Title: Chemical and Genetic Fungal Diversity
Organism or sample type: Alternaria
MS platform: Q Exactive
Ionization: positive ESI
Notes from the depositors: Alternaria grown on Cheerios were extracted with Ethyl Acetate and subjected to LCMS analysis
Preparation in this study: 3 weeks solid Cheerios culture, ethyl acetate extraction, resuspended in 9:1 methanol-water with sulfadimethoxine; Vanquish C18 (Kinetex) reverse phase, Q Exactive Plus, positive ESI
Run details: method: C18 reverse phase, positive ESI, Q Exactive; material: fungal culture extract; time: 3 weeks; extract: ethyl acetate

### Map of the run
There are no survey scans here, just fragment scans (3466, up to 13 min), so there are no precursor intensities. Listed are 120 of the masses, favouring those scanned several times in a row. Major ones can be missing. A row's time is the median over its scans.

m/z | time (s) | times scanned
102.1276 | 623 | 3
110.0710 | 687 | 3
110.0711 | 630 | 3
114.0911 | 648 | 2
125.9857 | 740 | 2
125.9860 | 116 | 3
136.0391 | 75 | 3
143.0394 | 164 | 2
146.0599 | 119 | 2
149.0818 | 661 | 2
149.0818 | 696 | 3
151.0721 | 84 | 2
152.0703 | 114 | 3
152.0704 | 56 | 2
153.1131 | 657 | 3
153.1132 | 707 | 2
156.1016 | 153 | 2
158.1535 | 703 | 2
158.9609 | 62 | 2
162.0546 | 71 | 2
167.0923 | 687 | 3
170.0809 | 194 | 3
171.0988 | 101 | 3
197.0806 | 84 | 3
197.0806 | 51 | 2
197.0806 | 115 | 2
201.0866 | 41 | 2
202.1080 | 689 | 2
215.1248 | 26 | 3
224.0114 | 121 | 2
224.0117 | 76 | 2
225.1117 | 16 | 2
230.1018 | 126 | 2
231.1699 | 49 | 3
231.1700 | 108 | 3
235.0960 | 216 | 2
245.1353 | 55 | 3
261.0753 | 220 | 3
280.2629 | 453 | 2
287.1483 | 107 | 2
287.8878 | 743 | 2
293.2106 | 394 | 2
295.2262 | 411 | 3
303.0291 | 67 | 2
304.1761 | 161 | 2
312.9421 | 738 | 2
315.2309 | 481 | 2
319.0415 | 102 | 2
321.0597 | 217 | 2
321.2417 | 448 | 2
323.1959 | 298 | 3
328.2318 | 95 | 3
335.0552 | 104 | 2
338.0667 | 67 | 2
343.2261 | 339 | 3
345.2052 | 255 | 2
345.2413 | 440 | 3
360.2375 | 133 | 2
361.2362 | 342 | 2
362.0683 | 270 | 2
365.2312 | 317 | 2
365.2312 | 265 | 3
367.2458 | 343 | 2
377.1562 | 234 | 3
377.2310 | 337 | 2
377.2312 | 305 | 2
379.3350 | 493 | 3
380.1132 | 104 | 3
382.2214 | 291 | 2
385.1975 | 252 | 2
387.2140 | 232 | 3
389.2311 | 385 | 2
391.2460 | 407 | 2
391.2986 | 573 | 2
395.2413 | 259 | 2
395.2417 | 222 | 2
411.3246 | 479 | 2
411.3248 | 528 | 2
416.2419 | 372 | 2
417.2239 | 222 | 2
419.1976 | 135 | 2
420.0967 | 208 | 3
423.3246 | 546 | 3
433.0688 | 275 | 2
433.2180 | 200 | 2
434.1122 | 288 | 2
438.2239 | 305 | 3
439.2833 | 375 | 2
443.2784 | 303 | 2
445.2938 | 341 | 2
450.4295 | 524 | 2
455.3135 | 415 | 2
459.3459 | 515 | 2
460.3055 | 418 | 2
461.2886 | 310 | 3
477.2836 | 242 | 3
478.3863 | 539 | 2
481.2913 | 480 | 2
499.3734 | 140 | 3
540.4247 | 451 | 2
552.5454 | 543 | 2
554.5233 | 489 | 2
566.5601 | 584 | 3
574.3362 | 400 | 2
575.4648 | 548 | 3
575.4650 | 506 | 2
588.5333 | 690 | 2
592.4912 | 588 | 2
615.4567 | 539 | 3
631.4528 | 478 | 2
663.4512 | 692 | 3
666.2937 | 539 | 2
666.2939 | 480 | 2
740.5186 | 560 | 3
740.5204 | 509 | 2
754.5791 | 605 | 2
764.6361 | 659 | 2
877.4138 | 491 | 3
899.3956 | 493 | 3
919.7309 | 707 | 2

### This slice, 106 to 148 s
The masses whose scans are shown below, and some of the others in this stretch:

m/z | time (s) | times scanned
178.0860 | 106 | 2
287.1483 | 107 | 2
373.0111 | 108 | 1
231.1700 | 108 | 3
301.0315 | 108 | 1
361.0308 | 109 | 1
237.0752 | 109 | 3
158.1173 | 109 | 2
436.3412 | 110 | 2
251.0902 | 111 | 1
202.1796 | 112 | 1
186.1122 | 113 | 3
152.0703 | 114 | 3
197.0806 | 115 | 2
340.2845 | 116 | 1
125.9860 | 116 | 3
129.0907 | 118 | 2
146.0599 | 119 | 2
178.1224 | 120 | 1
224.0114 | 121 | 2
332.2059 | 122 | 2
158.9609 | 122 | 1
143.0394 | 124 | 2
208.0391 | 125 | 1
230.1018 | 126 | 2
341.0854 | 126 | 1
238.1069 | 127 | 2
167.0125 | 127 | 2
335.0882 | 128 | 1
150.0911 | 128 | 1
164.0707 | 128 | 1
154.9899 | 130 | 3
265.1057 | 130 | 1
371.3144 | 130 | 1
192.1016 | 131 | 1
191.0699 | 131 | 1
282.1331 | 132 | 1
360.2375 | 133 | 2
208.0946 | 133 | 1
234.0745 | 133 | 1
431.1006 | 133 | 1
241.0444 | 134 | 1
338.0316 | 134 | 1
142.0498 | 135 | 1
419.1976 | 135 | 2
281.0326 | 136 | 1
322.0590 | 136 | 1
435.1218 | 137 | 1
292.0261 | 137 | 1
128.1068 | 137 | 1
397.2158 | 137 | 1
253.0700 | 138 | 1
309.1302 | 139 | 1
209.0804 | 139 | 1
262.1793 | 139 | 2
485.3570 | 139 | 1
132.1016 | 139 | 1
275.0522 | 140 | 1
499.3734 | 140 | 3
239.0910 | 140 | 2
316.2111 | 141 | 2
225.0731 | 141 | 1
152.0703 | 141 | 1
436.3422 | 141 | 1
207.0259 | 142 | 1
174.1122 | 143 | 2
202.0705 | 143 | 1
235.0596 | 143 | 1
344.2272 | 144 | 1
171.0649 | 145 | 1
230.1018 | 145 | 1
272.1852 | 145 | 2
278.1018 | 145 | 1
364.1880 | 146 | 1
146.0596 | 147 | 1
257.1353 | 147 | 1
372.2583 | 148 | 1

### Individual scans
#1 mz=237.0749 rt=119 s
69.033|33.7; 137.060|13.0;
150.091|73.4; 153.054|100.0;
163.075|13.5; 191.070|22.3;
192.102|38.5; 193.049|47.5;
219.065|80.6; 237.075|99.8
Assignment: [M+H]+ of C12H12O5; a weak lead is Radicinin, CC=Cc1cc2c(c(=O)o1)C(=O)C(O)C(C)O2 or something close to it.
Annotated peaks: 237.075 C12H13O5+ (precursor); 219.065 C12H11O4+; 193.049 C10H9O4+; 191.070 C11H11O3+; 163.075 C10H11O2+; 153.054 C8H9O3+; 137.060 C8H9O2+; 69.033 C4H5O+
Candidates for C12H12O5 [M+H]+, with the chance of each: 46% Radicinin, CC=Cc1cc2c(c(=O)o1)C(=O)C(O)C(C)O2; 12% CC=Cc1cc2c(c(=O)o1)C(=O)C(O)(CC)O2; 42% not listed

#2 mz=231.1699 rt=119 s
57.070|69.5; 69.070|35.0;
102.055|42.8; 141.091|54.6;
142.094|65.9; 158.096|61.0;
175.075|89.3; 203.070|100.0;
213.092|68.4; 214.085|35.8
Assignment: Tentative composition C11H23N2O3+. This scan alone may not settle the call.

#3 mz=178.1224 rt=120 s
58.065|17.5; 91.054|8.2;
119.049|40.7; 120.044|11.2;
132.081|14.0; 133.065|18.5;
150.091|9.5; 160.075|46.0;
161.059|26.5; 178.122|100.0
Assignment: The ion is C11H16NO+.
Annotated peaks: 178.122 C11H16NO+ (precursor); 150.091 C9H12NO+; 133.065 C9H9O+; 132.081 C9H10N+; 120.044 C7H6NO+; 119.049 C8H7O+; 91.054 C7H7+; 58.065 C3H8N+
Candidates for C11H16NO [M]+, with the chance of each: 25% (2-formylphenyl)methyl-trimethylazanium, C[N+](C)(C)Cc1ccccc1C=O; 4% trimethyl(phenacyl)azanium, C[N+](C)(C)CC(=O)c1ccccc1; 3% (3-formylphenyl)methyl-trimethylazanium, C[N+](C)(C)Cc1cccc(C=O)c1; 68% not listed

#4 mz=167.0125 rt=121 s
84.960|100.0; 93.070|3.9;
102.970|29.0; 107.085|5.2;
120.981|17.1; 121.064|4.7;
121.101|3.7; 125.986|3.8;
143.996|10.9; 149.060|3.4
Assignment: Reads as inorganic or metal-containing ion.

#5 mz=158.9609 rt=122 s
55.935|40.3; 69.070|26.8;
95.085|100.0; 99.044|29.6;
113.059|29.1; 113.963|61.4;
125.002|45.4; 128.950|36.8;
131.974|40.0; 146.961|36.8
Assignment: Reads as iron adduct ion (FeC3H5NO3+).

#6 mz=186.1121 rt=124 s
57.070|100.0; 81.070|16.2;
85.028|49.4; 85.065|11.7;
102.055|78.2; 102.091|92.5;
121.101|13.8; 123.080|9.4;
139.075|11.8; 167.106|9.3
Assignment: C9H16NO3+; most likely C9H15NO3 as [M+H]+. No structure assigned.
Annotated peaks: 139.075 C8H11O2+; 123.080 C8H11O+; 102.091 C5H12NO+; 102.055 C4H8NO2+; 85.065 C5H9O+; 85.028 C4H5O2+; 81.070 C6H9+; 57.070 C4H9+
Candidates for C9H15NO3 [M+H]+, with the chance of each: 7% CC(=O)CC(=O)NC(=O)CC(C)C (in silico); 6% 2-methyl-N-(3-oxobutanoyl)butanamide, CCC(C)C(=O)NC(=O)CC(C)=O; 4% N-(3-oxobutanoyl)pentanamide, CCCCC(=O)NC(=O)CC(C)=O; 83% not listed

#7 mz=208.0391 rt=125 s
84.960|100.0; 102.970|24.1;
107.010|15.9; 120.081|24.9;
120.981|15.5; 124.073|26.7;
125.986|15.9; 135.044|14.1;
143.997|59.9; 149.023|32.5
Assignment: Reads as inorganic or metal-containing ion. This scan alone may not settle the call.

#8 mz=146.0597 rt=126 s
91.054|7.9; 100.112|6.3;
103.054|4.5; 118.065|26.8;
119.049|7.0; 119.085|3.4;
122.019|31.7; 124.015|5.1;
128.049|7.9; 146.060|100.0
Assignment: Tentative composition C9H8NO+.
Annotated peaks: 146.060 C9H8NO+ (precursor); 128.049 C9H6N+; 119.049 C8H7O+; 118.065 C8H8N+; 103.054 C8H7+; 91.054 C7H7+

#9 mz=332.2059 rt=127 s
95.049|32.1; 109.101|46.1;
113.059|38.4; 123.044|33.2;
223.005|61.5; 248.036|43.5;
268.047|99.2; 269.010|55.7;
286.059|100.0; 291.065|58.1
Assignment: Tentative composition C16H30NO6+. This scan alone may not settle the call. Much of the strong signal is not assigned to this ion.

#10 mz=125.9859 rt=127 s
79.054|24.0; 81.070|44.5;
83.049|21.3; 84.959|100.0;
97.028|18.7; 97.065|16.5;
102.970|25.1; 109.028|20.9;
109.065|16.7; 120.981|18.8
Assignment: Unknown.

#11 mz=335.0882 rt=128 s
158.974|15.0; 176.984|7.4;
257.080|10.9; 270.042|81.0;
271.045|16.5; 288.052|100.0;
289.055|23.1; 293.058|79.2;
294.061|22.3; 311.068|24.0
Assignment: Reads as calcium adduct ion (CaC11H21NO8+).

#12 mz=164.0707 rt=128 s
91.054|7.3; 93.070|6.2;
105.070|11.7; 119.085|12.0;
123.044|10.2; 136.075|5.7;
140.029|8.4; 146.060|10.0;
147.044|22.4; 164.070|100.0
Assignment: Tentative composition C9H10NO2+.
Annotated peaks: 164.070 C9H10NO2+ (precursor); 147.044 C9H7O2+; 146.060 C9H8NO+; 136.075 C8H10NO+; 123.044 C7H7O2+; 105.070 C8H9+; 93.070 C7H9+; 91.054 C7H7+

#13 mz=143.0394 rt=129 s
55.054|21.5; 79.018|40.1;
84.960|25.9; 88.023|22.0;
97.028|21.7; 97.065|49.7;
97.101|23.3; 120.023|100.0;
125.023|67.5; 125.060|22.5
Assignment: Fragments with one fitting formula: 97.065 C6H9O+.

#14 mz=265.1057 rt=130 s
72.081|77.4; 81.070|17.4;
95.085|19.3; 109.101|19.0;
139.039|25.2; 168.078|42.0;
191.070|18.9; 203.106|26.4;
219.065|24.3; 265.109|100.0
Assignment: Fragments with one fitting formula: 139.039 C7H7O3+, 109.101 C8H13+, 95.085 C7H11+, 81.070 C6H9+, 72.081 C4H10N+.

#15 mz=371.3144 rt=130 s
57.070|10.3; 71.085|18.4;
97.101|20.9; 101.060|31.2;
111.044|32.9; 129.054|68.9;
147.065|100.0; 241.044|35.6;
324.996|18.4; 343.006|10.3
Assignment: [M+H]+ of C22H42O4, probably Di(2-ethylhexyl) adipate, CCCCC(CC)COC(=O)CCCCC(=O)OCC(CC)CCCC.
Annotated peaks: 147.065 C6H11O4+; 129.054 C6H9O3+; 111.044 C6H7O2+; 101.060 C5H9O2+; 97.101 C7H13+; 71.085 C5H11+; 57.070 C4H9+ (piece *CCCC)
Candidates for C22H42O4 [M+H]+, with the chance of each: 85% Di(2-ethylhexyl) adipate, CCCCC(CC)COC(=O)CCCCC(=O)OCC(CC)CCCC; 15% not listed

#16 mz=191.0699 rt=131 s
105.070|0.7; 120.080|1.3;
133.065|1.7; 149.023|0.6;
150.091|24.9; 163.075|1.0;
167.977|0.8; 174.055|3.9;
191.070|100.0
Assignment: The ion is C11H11O3+. This scan alone may not settle the call.

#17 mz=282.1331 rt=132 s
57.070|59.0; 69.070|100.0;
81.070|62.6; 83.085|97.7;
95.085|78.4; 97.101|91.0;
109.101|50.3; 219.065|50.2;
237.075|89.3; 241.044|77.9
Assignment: C14H20NO5+; most likely C14H16O5 as [M+NH4]+. No structure assigned.
Annotated peaks: 237.075 C12H13O5+; 219.065 C12H11O4+; 109.101 C8H13+; 97.101 C7H13+; 95.085 C7H11+; 83.085 C6H11+; 81.070 C6H9+; 69.070 C5H9+; 57.070 C4H9+
Candidates for C14H16O5 [M+NH4]+, with the chance of each: 12% ethyl 4,6-dimethoxy-3-methyl-1-benzofuran-2-carboxylate, CCOC(=O)c1oc2cc(OC)cc(OC)c2c1C; 8% CCOC(=O)c1c(C)oc2cc(OCC)c(O)cc12; 8% ethyl 5,6-dimethoxy-2-methyl-1-benzofuran-3-carboxylate, CCOC(=O)c1c(C)oc2cc(OC)c(OC)cc12; 72% not listed

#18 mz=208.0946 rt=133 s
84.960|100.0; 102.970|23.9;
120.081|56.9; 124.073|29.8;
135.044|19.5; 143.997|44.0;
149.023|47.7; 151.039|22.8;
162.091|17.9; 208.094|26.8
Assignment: Tentative composition C9H15NNaO3+. The call may need more than this one scan.

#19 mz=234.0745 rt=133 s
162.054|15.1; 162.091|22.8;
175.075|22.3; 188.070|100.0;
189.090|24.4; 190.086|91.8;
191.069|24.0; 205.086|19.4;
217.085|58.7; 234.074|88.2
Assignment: Precursor loses HNCO to 191.069, CO2 to 190.086, CH2O2 to 188.070.

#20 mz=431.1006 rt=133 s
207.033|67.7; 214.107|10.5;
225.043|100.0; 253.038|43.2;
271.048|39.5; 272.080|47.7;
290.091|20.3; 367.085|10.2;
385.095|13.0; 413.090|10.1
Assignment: Precursor loses H2O to 413.090, CH2O2 to 385.095, CH2O2 + H2O to 367.085.

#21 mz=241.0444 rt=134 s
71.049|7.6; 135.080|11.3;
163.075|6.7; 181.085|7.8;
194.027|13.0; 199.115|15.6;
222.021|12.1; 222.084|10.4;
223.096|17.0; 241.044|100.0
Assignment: Fragments with one fitting formula: 71.049 C4H7O+.

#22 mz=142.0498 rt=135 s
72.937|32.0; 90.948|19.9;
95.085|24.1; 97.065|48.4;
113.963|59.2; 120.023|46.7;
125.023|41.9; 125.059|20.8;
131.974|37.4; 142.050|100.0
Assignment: The ion is C6H8NO3+. This scan alone may not settle the call. Much of the strong signal is not assigned to this ion.

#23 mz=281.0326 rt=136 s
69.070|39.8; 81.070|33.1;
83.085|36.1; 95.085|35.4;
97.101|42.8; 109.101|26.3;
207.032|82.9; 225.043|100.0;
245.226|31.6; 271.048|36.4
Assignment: Reads as metal adduct ion.

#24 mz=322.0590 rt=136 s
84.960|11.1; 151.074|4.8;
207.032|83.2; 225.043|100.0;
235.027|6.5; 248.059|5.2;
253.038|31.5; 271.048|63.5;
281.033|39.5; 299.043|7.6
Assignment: Reads as siloxane background ion.

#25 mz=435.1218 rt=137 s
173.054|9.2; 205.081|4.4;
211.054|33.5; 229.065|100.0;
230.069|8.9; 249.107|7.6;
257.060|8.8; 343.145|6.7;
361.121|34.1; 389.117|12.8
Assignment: Precursor loses CH2O2 to 389.117, C2H2O3 to 361.121.

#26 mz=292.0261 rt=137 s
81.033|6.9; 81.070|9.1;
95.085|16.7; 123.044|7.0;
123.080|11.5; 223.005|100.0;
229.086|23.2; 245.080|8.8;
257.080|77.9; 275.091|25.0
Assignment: Fragments with one fitting formula: 123.044 C7H7O2+, 81.070 C6H9+, 81.033 C5H5O+.

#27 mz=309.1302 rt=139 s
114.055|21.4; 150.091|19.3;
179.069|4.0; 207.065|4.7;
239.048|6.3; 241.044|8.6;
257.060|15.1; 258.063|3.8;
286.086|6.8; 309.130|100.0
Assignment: The ion is C14H22NaO6+. This scan alone may not settle the call.

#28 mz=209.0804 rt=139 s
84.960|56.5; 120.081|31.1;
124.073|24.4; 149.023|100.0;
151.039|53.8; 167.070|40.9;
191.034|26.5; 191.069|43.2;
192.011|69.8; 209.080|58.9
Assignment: Precursor loses H2O to 191.069, C2H2O to 167.070. Fragments with one fitting formula: 167.070 C9H11O3+.

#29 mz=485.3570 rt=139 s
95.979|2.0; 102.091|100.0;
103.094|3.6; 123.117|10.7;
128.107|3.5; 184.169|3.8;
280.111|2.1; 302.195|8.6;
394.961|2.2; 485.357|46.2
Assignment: [M+H]+ of C26H48N2O6, probably CC1(C)CC(OC(=O)CCC(=O)OC2CC(C)(C)N(CCO)C(C)(C)C2)CC(C)(C)N1CCO. Likely class: Piperidines.
Annotated peaks: 485.357 C26H49N2O6+ (precursor); 302.195 C15H28NO5+ (piece *OC(=O)CCC(=O)OC1CC(C)(C)N(CCO)C(C)(C)C1); 123.117 C9H15+; 102.091 C5H12NO+
Candidates for C26H48N2O6 [M+H]+, with the chance of each: 72% CC1(C)CC(OC(=O)CCC(=O)OC2CC(C)(C)N(CCO)C(C)(C)C2)CC(C)(C)N1CCO; 4% CCON1C(C)(C)CC(OC(=O)CCC(=O)OC2CC(C)(C)N(OCC)C(C)(C)C2)CC1(C)C; 24% not listed

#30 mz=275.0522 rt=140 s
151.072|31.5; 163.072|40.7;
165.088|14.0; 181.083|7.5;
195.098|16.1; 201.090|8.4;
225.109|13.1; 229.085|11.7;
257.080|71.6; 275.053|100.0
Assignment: The ion is C12H12NaO6+. Another ion of the same compound would help confirm this.

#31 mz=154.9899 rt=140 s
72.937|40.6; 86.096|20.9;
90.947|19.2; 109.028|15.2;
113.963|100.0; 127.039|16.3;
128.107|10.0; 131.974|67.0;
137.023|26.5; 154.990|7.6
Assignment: Reads as iron adduct ion (FeC4H7N2O+).

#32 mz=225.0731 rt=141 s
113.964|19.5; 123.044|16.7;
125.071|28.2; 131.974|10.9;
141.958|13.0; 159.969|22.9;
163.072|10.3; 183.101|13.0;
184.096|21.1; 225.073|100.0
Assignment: Tentative composition C9H14NaO5+.

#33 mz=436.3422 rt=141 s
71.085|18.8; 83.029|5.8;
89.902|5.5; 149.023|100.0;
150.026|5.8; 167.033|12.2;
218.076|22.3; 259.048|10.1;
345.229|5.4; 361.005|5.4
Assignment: C26H46NO4+; most likely C26H42O4 as [M+NH4]+. No structure assigned.
Annotated peaks: 167.033 C8H7O4+; 149.023 C8H5O3+; 71.085 C5H11+
Candidates for C26H42O4 [M+NH4]+, with the chance of each: 11% Dinonyl phthalate, CCCCCCCCCOC(=O)c1ccccc1C(=O)OCCCCCCCCC; 5% Octyl decyl phthalate, CCCCCCCCCCOC(=O)c1ccccc1C(=O)OCCCCCCCC; 4% 1-O-heptyl 2-O-undecyl benzene-1,2-dicarboxylate, CCCCCCCCCCCOC(=O)c1ccccc1C(=O)OCCCCCCC; 3% bis(2-ethylheptyl) benzene-1,2-dicarboxylate, CCCCCC(CC)COC(=O)c1ccccc1C(=O)OCC(CC)CCCCC; 77% not listed

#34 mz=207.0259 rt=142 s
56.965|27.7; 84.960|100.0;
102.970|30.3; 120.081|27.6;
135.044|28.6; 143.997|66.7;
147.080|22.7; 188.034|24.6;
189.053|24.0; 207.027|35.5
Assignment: Not annotated.

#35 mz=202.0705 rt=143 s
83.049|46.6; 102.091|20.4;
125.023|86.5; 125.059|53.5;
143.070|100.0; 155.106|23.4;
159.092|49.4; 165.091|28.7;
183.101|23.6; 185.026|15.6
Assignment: Tentative composition C8H12NO5+.
Annotated peaks: 143.070 C7H11O3+; 125.059 C7H9O2+; 125.023 C6H5O3+; 83.049 C5H7O+

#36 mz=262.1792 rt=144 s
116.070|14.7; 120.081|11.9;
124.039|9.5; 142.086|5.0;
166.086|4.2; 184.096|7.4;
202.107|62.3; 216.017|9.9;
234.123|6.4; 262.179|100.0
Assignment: Tentative composition C16H24NO2+. This scan alone may not settle the call.

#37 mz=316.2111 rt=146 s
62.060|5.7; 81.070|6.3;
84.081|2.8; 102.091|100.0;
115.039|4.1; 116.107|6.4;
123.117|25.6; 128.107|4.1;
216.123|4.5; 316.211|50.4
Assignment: [M+H]+ of C16H29NO5; a weak lead is COC(=O)CCC(=O)OCCN1C(C)(C)CC(O)CC1(C)C or something close to it.
Annotated peaks: 316.211 C16H30NO5+ (precursor); 216.123 C10H18NO4+; 128.107 C7H14NO+; 123.117 C9H15+; 116.107 C6H14NO+; 115.039 C5H7O3+; 102.091 C5H12NO+; 81.070 C6H9+; 62.060 C2H8NO+
Candidates for C16H29NO5 [M+H]+, with the chance of each: 21% COC(=O)CCC(=O)OCCN1C(C)(C)CC(O)CC1(C)C; 6% C=C(CC(=O)OC)OOCCN1C(C)(C)CC(O)CC1(C)C; 5% COC(=O)CCC(=O)OCCN1C(C)(C)CCC(O)C1(C)C; 3% COC(=O)CCC(=O)OC1CC(C)(C)N(CCO)C(C)(C)C1 (in silico); 65% not listed

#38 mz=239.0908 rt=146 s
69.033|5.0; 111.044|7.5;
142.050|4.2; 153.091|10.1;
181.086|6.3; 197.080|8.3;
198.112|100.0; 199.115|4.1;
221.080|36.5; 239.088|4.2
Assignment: C12H15O5+; most likely C12H14O5 as [M+H]+. No structure assigned. Much of the strong signal is not assigned to this ion.

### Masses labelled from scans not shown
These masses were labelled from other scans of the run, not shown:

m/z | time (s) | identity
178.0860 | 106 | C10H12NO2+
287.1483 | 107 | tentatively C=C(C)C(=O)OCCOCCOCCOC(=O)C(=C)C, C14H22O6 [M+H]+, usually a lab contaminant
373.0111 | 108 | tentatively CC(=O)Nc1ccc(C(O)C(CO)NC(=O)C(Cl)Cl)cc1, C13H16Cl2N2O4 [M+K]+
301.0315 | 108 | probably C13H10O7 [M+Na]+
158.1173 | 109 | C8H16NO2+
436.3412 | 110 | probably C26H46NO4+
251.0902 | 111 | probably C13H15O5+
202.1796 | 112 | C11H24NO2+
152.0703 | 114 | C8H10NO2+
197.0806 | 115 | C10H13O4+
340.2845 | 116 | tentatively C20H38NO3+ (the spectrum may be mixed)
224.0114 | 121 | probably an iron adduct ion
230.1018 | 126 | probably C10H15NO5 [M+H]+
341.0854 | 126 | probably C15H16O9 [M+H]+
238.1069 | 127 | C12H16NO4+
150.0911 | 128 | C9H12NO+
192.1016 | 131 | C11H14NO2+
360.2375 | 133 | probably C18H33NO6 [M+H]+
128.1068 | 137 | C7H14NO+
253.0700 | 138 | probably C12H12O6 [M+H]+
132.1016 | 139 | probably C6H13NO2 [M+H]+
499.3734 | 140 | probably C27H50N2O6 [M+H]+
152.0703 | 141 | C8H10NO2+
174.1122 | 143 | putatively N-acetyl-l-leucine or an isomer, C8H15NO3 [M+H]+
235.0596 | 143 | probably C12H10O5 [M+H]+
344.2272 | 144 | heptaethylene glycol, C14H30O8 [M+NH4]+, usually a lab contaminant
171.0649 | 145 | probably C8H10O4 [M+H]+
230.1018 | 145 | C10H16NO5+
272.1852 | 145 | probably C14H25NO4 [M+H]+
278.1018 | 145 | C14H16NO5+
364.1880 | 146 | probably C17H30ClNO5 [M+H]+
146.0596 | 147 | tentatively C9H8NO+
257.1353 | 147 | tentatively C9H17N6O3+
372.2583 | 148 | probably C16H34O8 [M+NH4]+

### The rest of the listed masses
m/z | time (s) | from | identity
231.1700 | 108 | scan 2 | tentatively C11H23N2O3+
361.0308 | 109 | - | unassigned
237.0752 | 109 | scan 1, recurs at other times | tentatively Radicinin or an isomer, C12H12O5 [M+H]+ (perhaps background, or a peak's tail)
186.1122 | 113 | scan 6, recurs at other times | probably C9H15NO3 [M+H]+ (perhaps background, or a peak's tail)
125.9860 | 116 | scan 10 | unassigned
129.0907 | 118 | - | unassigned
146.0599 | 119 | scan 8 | tentatively C9H8NO+
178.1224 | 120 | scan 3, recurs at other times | C11H16NO+ (perhaps background, or a peak's tail)
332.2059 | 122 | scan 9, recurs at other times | tentatively C16H30NO6+ (the spectrum may be mixed) (perhaps background, or a peak's tail)
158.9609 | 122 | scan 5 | probably an iron adduct ion
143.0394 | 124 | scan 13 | unassigned
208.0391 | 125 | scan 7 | probably an inorganic or metal-containing ion
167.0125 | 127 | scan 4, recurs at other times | probably an inorganic or metal-containing ion (perhaps background, or a peak's tail)
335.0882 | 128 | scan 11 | probably a calcium adduct ion
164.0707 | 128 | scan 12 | tentatively C9H10NO2+
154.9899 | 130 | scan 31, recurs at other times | probably an iron adduct ion (perhaps background, or a peak's tail)
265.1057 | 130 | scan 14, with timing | probably [M+H]+ of the molecule that gives 282.1331 (C14H16O5)
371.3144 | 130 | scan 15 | likely Di(2-ethylhexyl) adipate, C22H42O4 [M+H]+, usually a lab contaminant
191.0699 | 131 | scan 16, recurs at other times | probably C11H11O3+ (perhaps background, or a peak's tail)
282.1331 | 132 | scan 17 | probably C14H16O5 [M+NH4]+
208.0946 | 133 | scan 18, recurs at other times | tentatively C9H15NNaO3+ (perhaps background, or a peak's tail)
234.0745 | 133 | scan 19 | unassigned
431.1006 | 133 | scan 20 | unassigned
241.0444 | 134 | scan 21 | unassigned
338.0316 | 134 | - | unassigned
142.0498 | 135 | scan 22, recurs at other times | probably C6H8NO3+ (the spectrum may be mixed) (perhaps background, or a peak's tail)
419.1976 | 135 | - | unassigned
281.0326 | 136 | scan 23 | probably a metal adduct ion
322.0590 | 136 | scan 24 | probably a siloxane background ion
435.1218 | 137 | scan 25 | unassigned
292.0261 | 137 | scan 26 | unassigned
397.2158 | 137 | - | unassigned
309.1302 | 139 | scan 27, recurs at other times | probably C14H22NaO6+ (perhaps background, or a peak's tail)
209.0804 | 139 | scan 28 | unassigned
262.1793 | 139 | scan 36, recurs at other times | tentatively C16H24NO2+ (perhaps background, or a peak's tail)
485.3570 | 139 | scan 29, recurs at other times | likely CC1(C)CC(OC(=O)CCC(=O)OC2CC(C)(C)N(CCO)C(C)(C)C2)CC(C)(C)N1CCO, C26H48N2O6 [M+H]+, usually a lab contaminant (perhaps background, or a peak's tail)
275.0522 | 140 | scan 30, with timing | probably [M+Na]+ of the molecule that gives 253.0700 (C12H12O6)
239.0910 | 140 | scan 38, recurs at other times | probably C12H14O5 [M+H]+ (the spectrum may be mixed) (perhaps background, or a peak's tail)
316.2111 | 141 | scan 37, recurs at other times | tentatively COC(=O)CCC(=O)OCCN1C(C)(C)CC(O)CC1(C)C or an isomer, C16H29NO5 [M+H]+, usually a lab contaminant (perhaps background, or a peak's tail)
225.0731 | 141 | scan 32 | tentatively C9H14NaO5+
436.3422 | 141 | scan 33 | probably C26H42O4 [M+NH4]+
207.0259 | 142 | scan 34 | unassigned
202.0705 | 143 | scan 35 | tentatively C8H12NO5+

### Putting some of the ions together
- At 132 s, 2 masses probably come from one molecule, C14H16O5: 282.1331 [M+NH4]+ and 265.1057 [M+H]+.
- At 138 s, 2 masses probably come from one molecule, C12H12O6: 253.0700 [M+H]+ and 275.0522 [M+Na]+.